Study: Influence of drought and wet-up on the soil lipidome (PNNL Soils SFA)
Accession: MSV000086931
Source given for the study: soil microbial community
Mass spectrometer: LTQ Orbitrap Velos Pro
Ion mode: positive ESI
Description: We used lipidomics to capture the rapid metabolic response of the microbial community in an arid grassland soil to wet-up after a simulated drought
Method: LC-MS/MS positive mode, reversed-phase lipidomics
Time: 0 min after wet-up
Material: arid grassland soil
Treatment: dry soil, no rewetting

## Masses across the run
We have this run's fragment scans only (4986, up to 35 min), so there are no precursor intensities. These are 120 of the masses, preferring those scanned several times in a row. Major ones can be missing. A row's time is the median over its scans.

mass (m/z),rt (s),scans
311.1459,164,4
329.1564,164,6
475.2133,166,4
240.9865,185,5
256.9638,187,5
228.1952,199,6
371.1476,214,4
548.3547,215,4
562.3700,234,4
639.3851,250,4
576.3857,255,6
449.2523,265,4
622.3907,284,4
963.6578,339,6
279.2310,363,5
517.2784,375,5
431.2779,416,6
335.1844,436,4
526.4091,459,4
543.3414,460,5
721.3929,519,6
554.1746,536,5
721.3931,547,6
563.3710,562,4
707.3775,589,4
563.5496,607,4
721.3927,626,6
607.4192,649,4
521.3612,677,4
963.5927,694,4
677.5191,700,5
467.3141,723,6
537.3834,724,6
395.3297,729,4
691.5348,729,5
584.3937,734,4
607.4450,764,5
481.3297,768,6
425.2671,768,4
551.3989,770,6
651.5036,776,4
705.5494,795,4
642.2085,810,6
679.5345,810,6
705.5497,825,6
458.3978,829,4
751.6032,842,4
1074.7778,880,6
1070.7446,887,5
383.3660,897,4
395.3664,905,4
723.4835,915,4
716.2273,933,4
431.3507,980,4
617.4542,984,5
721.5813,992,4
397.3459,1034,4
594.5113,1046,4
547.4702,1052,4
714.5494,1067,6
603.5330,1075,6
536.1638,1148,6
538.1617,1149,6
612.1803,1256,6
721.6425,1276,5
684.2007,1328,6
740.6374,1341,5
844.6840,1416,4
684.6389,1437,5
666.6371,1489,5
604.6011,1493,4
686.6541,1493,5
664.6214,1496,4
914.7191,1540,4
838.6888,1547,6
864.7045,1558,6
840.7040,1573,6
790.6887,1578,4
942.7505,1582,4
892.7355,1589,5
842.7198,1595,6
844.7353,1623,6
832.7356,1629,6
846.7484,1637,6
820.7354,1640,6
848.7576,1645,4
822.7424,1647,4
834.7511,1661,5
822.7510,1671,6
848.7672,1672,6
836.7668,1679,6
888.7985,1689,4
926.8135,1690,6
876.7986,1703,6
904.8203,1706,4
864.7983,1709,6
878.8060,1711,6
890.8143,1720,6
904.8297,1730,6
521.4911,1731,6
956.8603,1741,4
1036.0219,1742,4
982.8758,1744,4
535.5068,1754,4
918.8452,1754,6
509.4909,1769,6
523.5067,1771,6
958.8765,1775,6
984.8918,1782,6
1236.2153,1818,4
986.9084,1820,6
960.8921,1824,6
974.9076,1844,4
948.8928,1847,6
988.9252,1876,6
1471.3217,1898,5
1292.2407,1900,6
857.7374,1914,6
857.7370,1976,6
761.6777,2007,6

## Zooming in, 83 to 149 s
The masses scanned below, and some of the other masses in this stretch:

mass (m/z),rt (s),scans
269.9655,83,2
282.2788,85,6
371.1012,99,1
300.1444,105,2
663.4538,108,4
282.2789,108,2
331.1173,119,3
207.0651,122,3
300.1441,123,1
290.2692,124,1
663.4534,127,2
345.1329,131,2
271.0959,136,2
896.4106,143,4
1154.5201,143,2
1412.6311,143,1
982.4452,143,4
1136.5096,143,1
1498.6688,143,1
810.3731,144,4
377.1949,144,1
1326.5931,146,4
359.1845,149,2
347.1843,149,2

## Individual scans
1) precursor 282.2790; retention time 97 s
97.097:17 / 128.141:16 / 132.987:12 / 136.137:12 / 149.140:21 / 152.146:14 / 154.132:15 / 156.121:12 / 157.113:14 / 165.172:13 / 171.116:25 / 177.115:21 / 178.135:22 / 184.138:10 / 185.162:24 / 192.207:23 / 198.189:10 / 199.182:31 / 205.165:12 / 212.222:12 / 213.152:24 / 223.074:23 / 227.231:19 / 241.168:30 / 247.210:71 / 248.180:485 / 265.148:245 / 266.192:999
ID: Best ion formula, uncertain: C18H36NO+. A better scan would help confirm this. Some main peaks are unassigned, so the spectrum may be mixed.

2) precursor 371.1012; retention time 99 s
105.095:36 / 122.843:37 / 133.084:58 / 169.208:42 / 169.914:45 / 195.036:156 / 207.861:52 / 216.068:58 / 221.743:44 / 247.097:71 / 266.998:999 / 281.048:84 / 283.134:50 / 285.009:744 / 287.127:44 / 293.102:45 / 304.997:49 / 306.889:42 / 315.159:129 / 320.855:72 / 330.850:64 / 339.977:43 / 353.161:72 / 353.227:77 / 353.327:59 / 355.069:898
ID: Reads as siloxane background ion.

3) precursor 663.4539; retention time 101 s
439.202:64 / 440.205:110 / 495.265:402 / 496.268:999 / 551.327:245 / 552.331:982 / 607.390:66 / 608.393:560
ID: The ion is C42H64O4P+. Some main peaks are unassigned, so the spectrum may be mixed.

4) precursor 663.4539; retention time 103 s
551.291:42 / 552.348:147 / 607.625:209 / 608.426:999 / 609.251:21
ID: The ion is C42H64O4P+. A better scan would help confirm this.

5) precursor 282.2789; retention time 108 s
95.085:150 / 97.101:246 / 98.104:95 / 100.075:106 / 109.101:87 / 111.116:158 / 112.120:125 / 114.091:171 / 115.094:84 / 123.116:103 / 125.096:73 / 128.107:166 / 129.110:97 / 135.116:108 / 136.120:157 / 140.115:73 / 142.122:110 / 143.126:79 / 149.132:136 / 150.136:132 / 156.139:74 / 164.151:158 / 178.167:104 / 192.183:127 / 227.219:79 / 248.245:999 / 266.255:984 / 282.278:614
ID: The ion is C18H36NO+. Some main peaks are unassigned, so the spectrum may be mixed.

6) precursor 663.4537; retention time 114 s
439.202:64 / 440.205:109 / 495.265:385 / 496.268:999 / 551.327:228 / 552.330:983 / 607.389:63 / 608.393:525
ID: The ion is C42H64O4P+. Some main peaks are unassigned, so the spectrum may be mixed.

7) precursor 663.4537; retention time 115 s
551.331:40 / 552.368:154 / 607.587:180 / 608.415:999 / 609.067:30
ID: Likely Tris(2,4-di-tert-butylphenyl)phosphate, CC(C)(C)c1ccc(OP(=O)(Oc2ccc(C(C)(C)C)cc2C(C)(C)C)Oc2ccc(C(C)(C)C)cc2C(C)(C)C)c(C(C)(C)C)c1 (C42H63O4P, [M+H]+). Likely class: Organic phosphoric acids and derivatives. A better scan would help confirm this.
Structure candidates for C42H63O4P [M+H]+, most likely first:
- Tris(2,4-di-tert-butylphenyl)phosphate, CC(C)(C)c1ccc(OP(=O)(Oc2ccc(C(C)(C)C)cc2C(C)(C)C)Oc2ccc(C(C)(C)C)cc2C(C)(C)C)c(C(C)(C)C)c1: 0.77
- not listed: 0.23

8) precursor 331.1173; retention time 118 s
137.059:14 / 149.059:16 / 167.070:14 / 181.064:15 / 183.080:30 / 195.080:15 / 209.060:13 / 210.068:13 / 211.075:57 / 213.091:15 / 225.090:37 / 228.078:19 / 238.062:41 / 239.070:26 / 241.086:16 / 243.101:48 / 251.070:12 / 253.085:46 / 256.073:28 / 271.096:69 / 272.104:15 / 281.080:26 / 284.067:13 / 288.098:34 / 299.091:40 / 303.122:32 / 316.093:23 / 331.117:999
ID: Likely formula C18H18O6 ([M+H]+, ion C18H19O6+).
Structure candidates for C18H18O6 [M+H]+, most likely first:
- COc1cc(C(C=O)=Cc2cc(OC)c(O)c(OC)c2)ccc1O (in silico): 0.14
- Dehydrodiveratraldehyde, COc1cc(C=O)cc(-c2cc(C=O)cc(OC)c2OC)c1OC: 0.05
- COc1cc(C#Cc2cc(OC)c(O)c(OC)c2)cc(OC)c1O: 0.04
- COc1cc(C=C(C=O)c2cc(OC)c(O)c(OC)c2)ccc1O (in silico): 0.04
- not listed: 0.73
Peak formulas, by exact mass:
- 137.059: C8H9O2+
- 149.059: C9H9O2+
- 167.070: C9H11O3+
- 181.064: C13H9O+
- 183.080: C13H11O+
- 195.080: C14H11O+
- 209.060: C14H9O2+
- 210.068: C14H10O2+•
- 211.075: C14H11O2+
- 213.091: C14H13O2+
- 225.090: C15H13O2+
- 228.078: C14H12O3+•
- 238.062: C15H10O3+•
- 239.070: C15H11O3+ (loss of C3H8O3)
- 241.086: C15H13O3+ (loss of C3H6O3)
- 243.101: C15H15O3+ (loss of C3H4O3)
- 251.070: C16H11O3+
- 253.085: C16H13O3+ (loss of C2H6O3)
- 256.073: C15H12O4+•
- 271.096: C16H15O4+ (loss of C2H4O2)
- 272.104: C16H16O4+•
- 281.080: C17H13O4+
- 284.067: C16H12O5+•
- 288.098: C16H16O5+•
- 299.091: C17H15O5+ (loss of CH4O)
- 303.122: C17H19O5+ (loss of CO)
- 316.093: C17H16O6+•
- 331.117: C18H19O6+ (precursor)

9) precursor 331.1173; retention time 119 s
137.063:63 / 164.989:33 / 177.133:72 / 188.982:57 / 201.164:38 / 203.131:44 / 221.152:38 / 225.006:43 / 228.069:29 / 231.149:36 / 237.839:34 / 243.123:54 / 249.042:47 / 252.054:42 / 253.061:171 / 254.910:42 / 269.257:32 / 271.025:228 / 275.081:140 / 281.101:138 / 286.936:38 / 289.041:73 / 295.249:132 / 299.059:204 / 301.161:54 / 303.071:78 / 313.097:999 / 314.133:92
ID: The ion is C18H19O6+. A better scan would help confirm this.

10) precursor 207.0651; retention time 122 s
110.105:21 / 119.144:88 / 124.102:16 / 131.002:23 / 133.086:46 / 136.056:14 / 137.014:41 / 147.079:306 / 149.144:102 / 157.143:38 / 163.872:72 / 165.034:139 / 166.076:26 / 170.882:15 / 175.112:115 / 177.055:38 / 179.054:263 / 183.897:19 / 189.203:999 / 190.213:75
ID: The ion is C11H11O4+. A better scan would help confirm this. Some main peaks are unassigned, so the spectrum may be mixed.

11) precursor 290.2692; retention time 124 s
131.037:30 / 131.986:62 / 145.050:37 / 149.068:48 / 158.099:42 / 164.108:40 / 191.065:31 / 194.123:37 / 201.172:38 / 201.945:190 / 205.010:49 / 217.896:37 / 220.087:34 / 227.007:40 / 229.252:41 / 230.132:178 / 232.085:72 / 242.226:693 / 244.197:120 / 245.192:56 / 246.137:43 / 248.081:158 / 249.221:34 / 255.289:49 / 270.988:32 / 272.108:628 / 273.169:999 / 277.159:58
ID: Best ion formula, uncertain: C16H36NO3+. A better scan would help confirm this. Some main peaks are unassigned, so the spectrum may be mixed.

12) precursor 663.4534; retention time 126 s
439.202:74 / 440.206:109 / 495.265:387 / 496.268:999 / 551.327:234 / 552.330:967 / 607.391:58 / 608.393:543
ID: The ion is C42H64O4P+. Some main peaks are unassigned, so the spectrum may be mixed.

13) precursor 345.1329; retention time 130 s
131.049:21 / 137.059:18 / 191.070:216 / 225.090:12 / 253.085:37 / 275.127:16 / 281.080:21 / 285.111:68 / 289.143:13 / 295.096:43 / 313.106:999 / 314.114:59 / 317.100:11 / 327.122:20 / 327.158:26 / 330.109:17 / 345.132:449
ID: The ion is C19H21O6+.
Peak formulas, by exact mass:
- 191.070: C11H11O3+
- 285.111: C17H17O4+ (loss of C2H4O2)
- 295.096: C18H15O4+
- 313.106: C18H17O5+ (loss of CH4O)
- 345.132: C19H21O6+ (precursor)

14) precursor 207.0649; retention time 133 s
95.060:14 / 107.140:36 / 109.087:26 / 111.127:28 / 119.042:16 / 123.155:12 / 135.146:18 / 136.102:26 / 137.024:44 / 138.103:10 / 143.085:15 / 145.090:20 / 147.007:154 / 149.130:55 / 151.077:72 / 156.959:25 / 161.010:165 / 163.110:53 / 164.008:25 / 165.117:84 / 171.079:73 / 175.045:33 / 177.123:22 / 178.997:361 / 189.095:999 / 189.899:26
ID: The ion is C11H11O4+. A better scan would help confirm this. Some main peaks are unassigned, so the spectrum may be mixed.

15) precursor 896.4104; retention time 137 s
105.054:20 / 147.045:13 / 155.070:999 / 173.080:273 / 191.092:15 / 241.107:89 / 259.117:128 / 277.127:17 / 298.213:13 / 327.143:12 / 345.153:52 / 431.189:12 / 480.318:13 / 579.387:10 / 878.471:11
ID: Likely CC(O)CC(=O)OC(C)CC(=O)OC(C)CC(=O)OC(C)CC(=O)OC(C)CC(=O)OC(C)CC(=O)OC(C)CC(=O)OC(C)CC(=O)OC(C)CC(=O)OC(C)CC(=O)O (C40H62O21, [M+NH4]+). Likely class: Carboxylic acids and derivatives.
Structure candidates for C40H62O21 [M+NH4]+, most likely first:
- CC(O)CC(=O)OC(C)CC(=O)OC(C)CC(=O)OC(C)CC(=O)OC(C)CC(=O)OC(C)CC(=O)OC(C)CC(=O)OC(C)CC(=O)OC(C)CC(=O)OC(C)CC(=O)O: 0.72
- not listed: 0.28
Peak formulas, by exact mass:
- 155.070: C8H11O3+
- 173.080: C8H13O4+
- 241.107: C12H17O5+
- 259.117: C12H19O6+
- 345.153: C16H25O8+

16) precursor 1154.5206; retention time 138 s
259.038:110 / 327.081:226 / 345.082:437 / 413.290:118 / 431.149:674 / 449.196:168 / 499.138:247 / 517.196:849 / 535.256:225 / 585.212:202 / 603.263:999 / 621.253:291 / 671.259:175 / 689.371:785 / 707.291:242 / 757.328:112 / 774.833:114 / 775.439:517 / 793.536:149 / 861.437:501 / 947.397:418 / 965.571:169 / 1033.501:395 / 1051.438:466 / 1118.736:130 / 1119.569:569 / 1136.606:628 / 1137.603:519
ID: Best ion formula, uncertain: C52H84NO27+. A better scan would help confirm this.
Peak formulas, by exact mass:
- 345.082: C14H17O10+
- 413.290: C23H41O6+
- 431.149: C26H23O6+
- 449.196: C27H29O6+
- 499.138: C29H23O8+
- 671.259: C24H47O21+
- 689.371: C34H57O14+
- 707.291: C35H47O15+
- 1033.501: C46H81O25+
- 1051.438: C51H71O23+

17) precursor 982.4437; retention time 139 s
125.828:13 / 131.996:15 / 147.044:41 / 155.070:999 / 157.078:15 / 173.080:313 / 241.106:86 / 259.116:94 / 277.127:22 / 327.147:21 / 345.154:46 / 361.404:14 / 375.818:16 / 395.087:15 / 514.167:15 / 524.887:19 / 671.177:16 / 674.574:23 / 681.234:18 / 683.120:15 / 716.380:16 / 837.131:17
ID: Likely formula C44H68O23 ([M+NH4]+, ion C44H72NO23+).
Structure candidates for C44H68O23 [M+NH4]+, most likely first:
- CC(O)CC(=O)OC(C)CC(=O)OC(C)CC(=O)OC(C)CC(=O)OC(C)CC(=O)OC(C)CC(=O)OC(C)CC(=O)OC(C)CC(=O)OC(C)CC(=O)OC(C)CC(=O)OC(C)CC(=O)O (in silico): 0.20
- not listed: 0.80
Peak formulas, by exact mass:
- 147.044: C9H7O2+
- 155.070: C8H11O3+
- 173.080: C8H13O4+
- 241.106: C12H17O5+
- 259.116: C12H19O6+
- 345.154: C16H25O8+

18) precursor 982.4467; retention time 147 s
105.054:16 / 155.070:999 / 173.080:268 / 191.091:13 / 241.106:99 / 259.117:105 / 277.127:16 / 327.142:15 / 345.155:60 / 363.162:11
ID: Likely formula C44H68O23 ([M+NH4]+, ion C44H72NO23+).
Structure candidates for C44H68O23 [M+NH4]+, most likely first:
- CC(O)CC(=O)OC(C)CC(=O)OC(C)CC(=O)OC(C)CC(=O)OC(C)CC(=O)OC(C)CC(=O)OC(C)CC(=O)OC(C)CC(=O)OC(C)CC(=O)OC(C)CC(=O)OC(C)CC(=O)O (in silico): 0.20
- not listed: 0.80
Peak formulas, by exact mass:
- 155.070: C8H11O3+
- 173.080: C8H13O4+
- 241.106: C12H17O5+
- 259.117: C12H19O6+
- 345.155: C16H25O8+

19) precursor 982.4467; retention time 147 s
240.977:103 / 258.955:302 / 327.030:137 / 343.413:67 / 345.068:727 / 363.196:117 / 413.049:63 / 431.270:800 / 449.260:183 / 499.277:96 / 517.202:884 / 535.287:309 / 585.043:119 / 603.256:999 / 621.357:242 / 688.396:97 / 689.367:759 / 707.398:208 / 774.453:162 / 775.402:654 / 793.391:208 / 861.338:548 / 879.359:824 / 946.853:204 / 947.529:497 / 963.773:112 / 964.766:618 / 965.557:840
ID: Best ion formula, uncertain: C44H72NO23+. A better scan would help confirm this.

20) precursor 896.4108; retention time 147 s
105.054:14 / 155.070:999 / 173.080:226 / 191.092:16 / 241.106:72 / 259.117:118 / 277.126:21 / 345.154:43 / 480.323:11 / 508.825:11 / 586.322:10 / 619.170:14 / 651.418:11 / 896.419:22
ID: Likely CC(O)CC(=O)OC(C)CC(=O)OC(C)CC(=O)OC(C)CC(=O)OC(C)CC(=O)OC(C)CC(=O)OC(C)CC(=O)OC(C)CC(=O)OC(C)CC(=O)OC(C)CC(=O)O (C40H62O21, [M+NH4]+). Likely class: Carboxylic acids and derivatives.
Structure candidates for C40H62O21 [M+NH4]+, most likely first:
- CC(O)CC(=O)OC(C)CC(=O)OC(C)CC(=O)OC(C)CC(=O)OC(C)CC(=O)OC(C)CC(=O)OC(C)CC(=O)OC(C)CC(=O)OC(C)CC(=O)OC(C)CC(=O)O: 0.72
- not listed: 0.28
Peak formulas, by exact mass:
- 155.070: C8H11O3+
- 173.080: C8H13O4+
- 241.106: C12H17O5+
- 259.117: C12H19O6+
- 345.154: C16H25O8+
- 896.419: C40H66NO21+ (precursor)

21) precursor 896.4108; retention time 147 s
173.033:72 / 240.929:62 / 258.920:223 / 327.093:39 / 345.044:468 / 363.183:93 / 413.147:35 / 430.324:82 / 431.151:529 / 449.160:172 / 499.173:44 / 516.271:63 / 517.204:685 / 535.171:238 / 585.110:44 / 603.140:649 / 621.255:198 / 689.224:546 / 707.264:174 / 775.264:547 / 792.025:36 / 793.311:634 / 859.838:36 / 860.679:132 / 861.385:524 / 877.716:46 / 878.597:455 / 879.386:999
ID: Best ion formula, uncertain: C40H66NO21+. Likely class: Carboxylic acids and derivatives. A better scan would help confirm this.
Peak formulas, by exact mass:
- 345.044: C13H13O11+
- 431.151: C19H27O11+
- 603.140: C21H31O20+
- 621.255: C24H45O18+
- 707.264: C30H45NO18+•
- 793.311: C35H53O20+
- 879.386: C40H63O21+ (loss of NH3)

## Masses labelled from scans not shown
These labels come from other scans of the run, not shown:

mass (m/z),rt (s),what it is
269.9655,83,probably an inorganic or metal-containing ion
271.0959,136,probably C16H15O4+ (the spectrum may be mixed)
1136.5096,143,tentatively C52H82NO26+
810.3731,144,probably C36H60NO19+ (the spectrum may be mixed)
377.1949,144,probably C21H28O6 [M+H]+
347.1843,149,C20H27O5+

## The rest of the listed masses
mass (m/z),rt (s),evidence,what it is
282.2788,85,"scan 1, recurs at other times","tentatively C18H36NO+ (the spectrum may be mixed) (perhaps background, or a peak's tail)"
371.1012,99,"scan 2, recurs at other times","probably a siloxane background ion (perhaps background, or a peak's tail)"
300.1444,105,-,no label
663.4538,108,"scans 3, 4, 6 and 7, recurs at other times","likely Tris(2,4-di-tert-butylphenyl)phosphate, C42H63O4P [M+H]+, usually a lab contaminant (perhaps background, or a peak's tail)"
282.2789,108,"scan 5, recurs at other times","probably C18H36NO+ (the spectrum may be mixed) (perhaps background, or a peak's tail)"
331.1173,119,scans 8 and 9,probably C18H18O6 [M+H]+
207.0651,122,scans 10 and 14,probably C11H11O4+ (the spectrum may be mixed)
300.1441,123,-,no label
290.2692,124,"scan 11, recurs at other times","tentatively C16H36NO3+ (the spectrum may be mixed) (perhaps background, or a peak's tail)"
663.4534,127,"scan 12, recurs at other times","probably C42H64O4P+ (the spectrum may be mixed) (perhaps background, or a peak's tail)"
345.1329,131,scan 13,C19H21O6+
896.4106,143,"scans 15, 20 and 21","likely CC(O)CC(=O)OC(C)CC(=O)OC(C)CC(=O)OC(C)CC(=O)OC(C)CC(=O)OC(C)CC(=O)OC(C)CC(=O)OC(C)CC(=O)OC(C)CC(=O)OC(C)CC(=O)O, C40H62O21 [M+NH4]+"
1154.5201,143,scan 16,tentatively C52H84NO27+
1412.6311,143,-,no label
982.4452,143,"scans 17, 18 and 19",probably C44H68O23 [M+NH4]+
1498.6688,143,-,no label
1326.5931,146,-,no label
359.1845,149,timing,probably [M+H-H2O]+ of the molecule that gives 377.1949 (C21H28O6)

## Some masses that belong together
- At 144 s, 2 masses probably come from one molecule, C21H28O6: 377.1949 [M+H]+ and 359.1845 [M+H-H2O]+.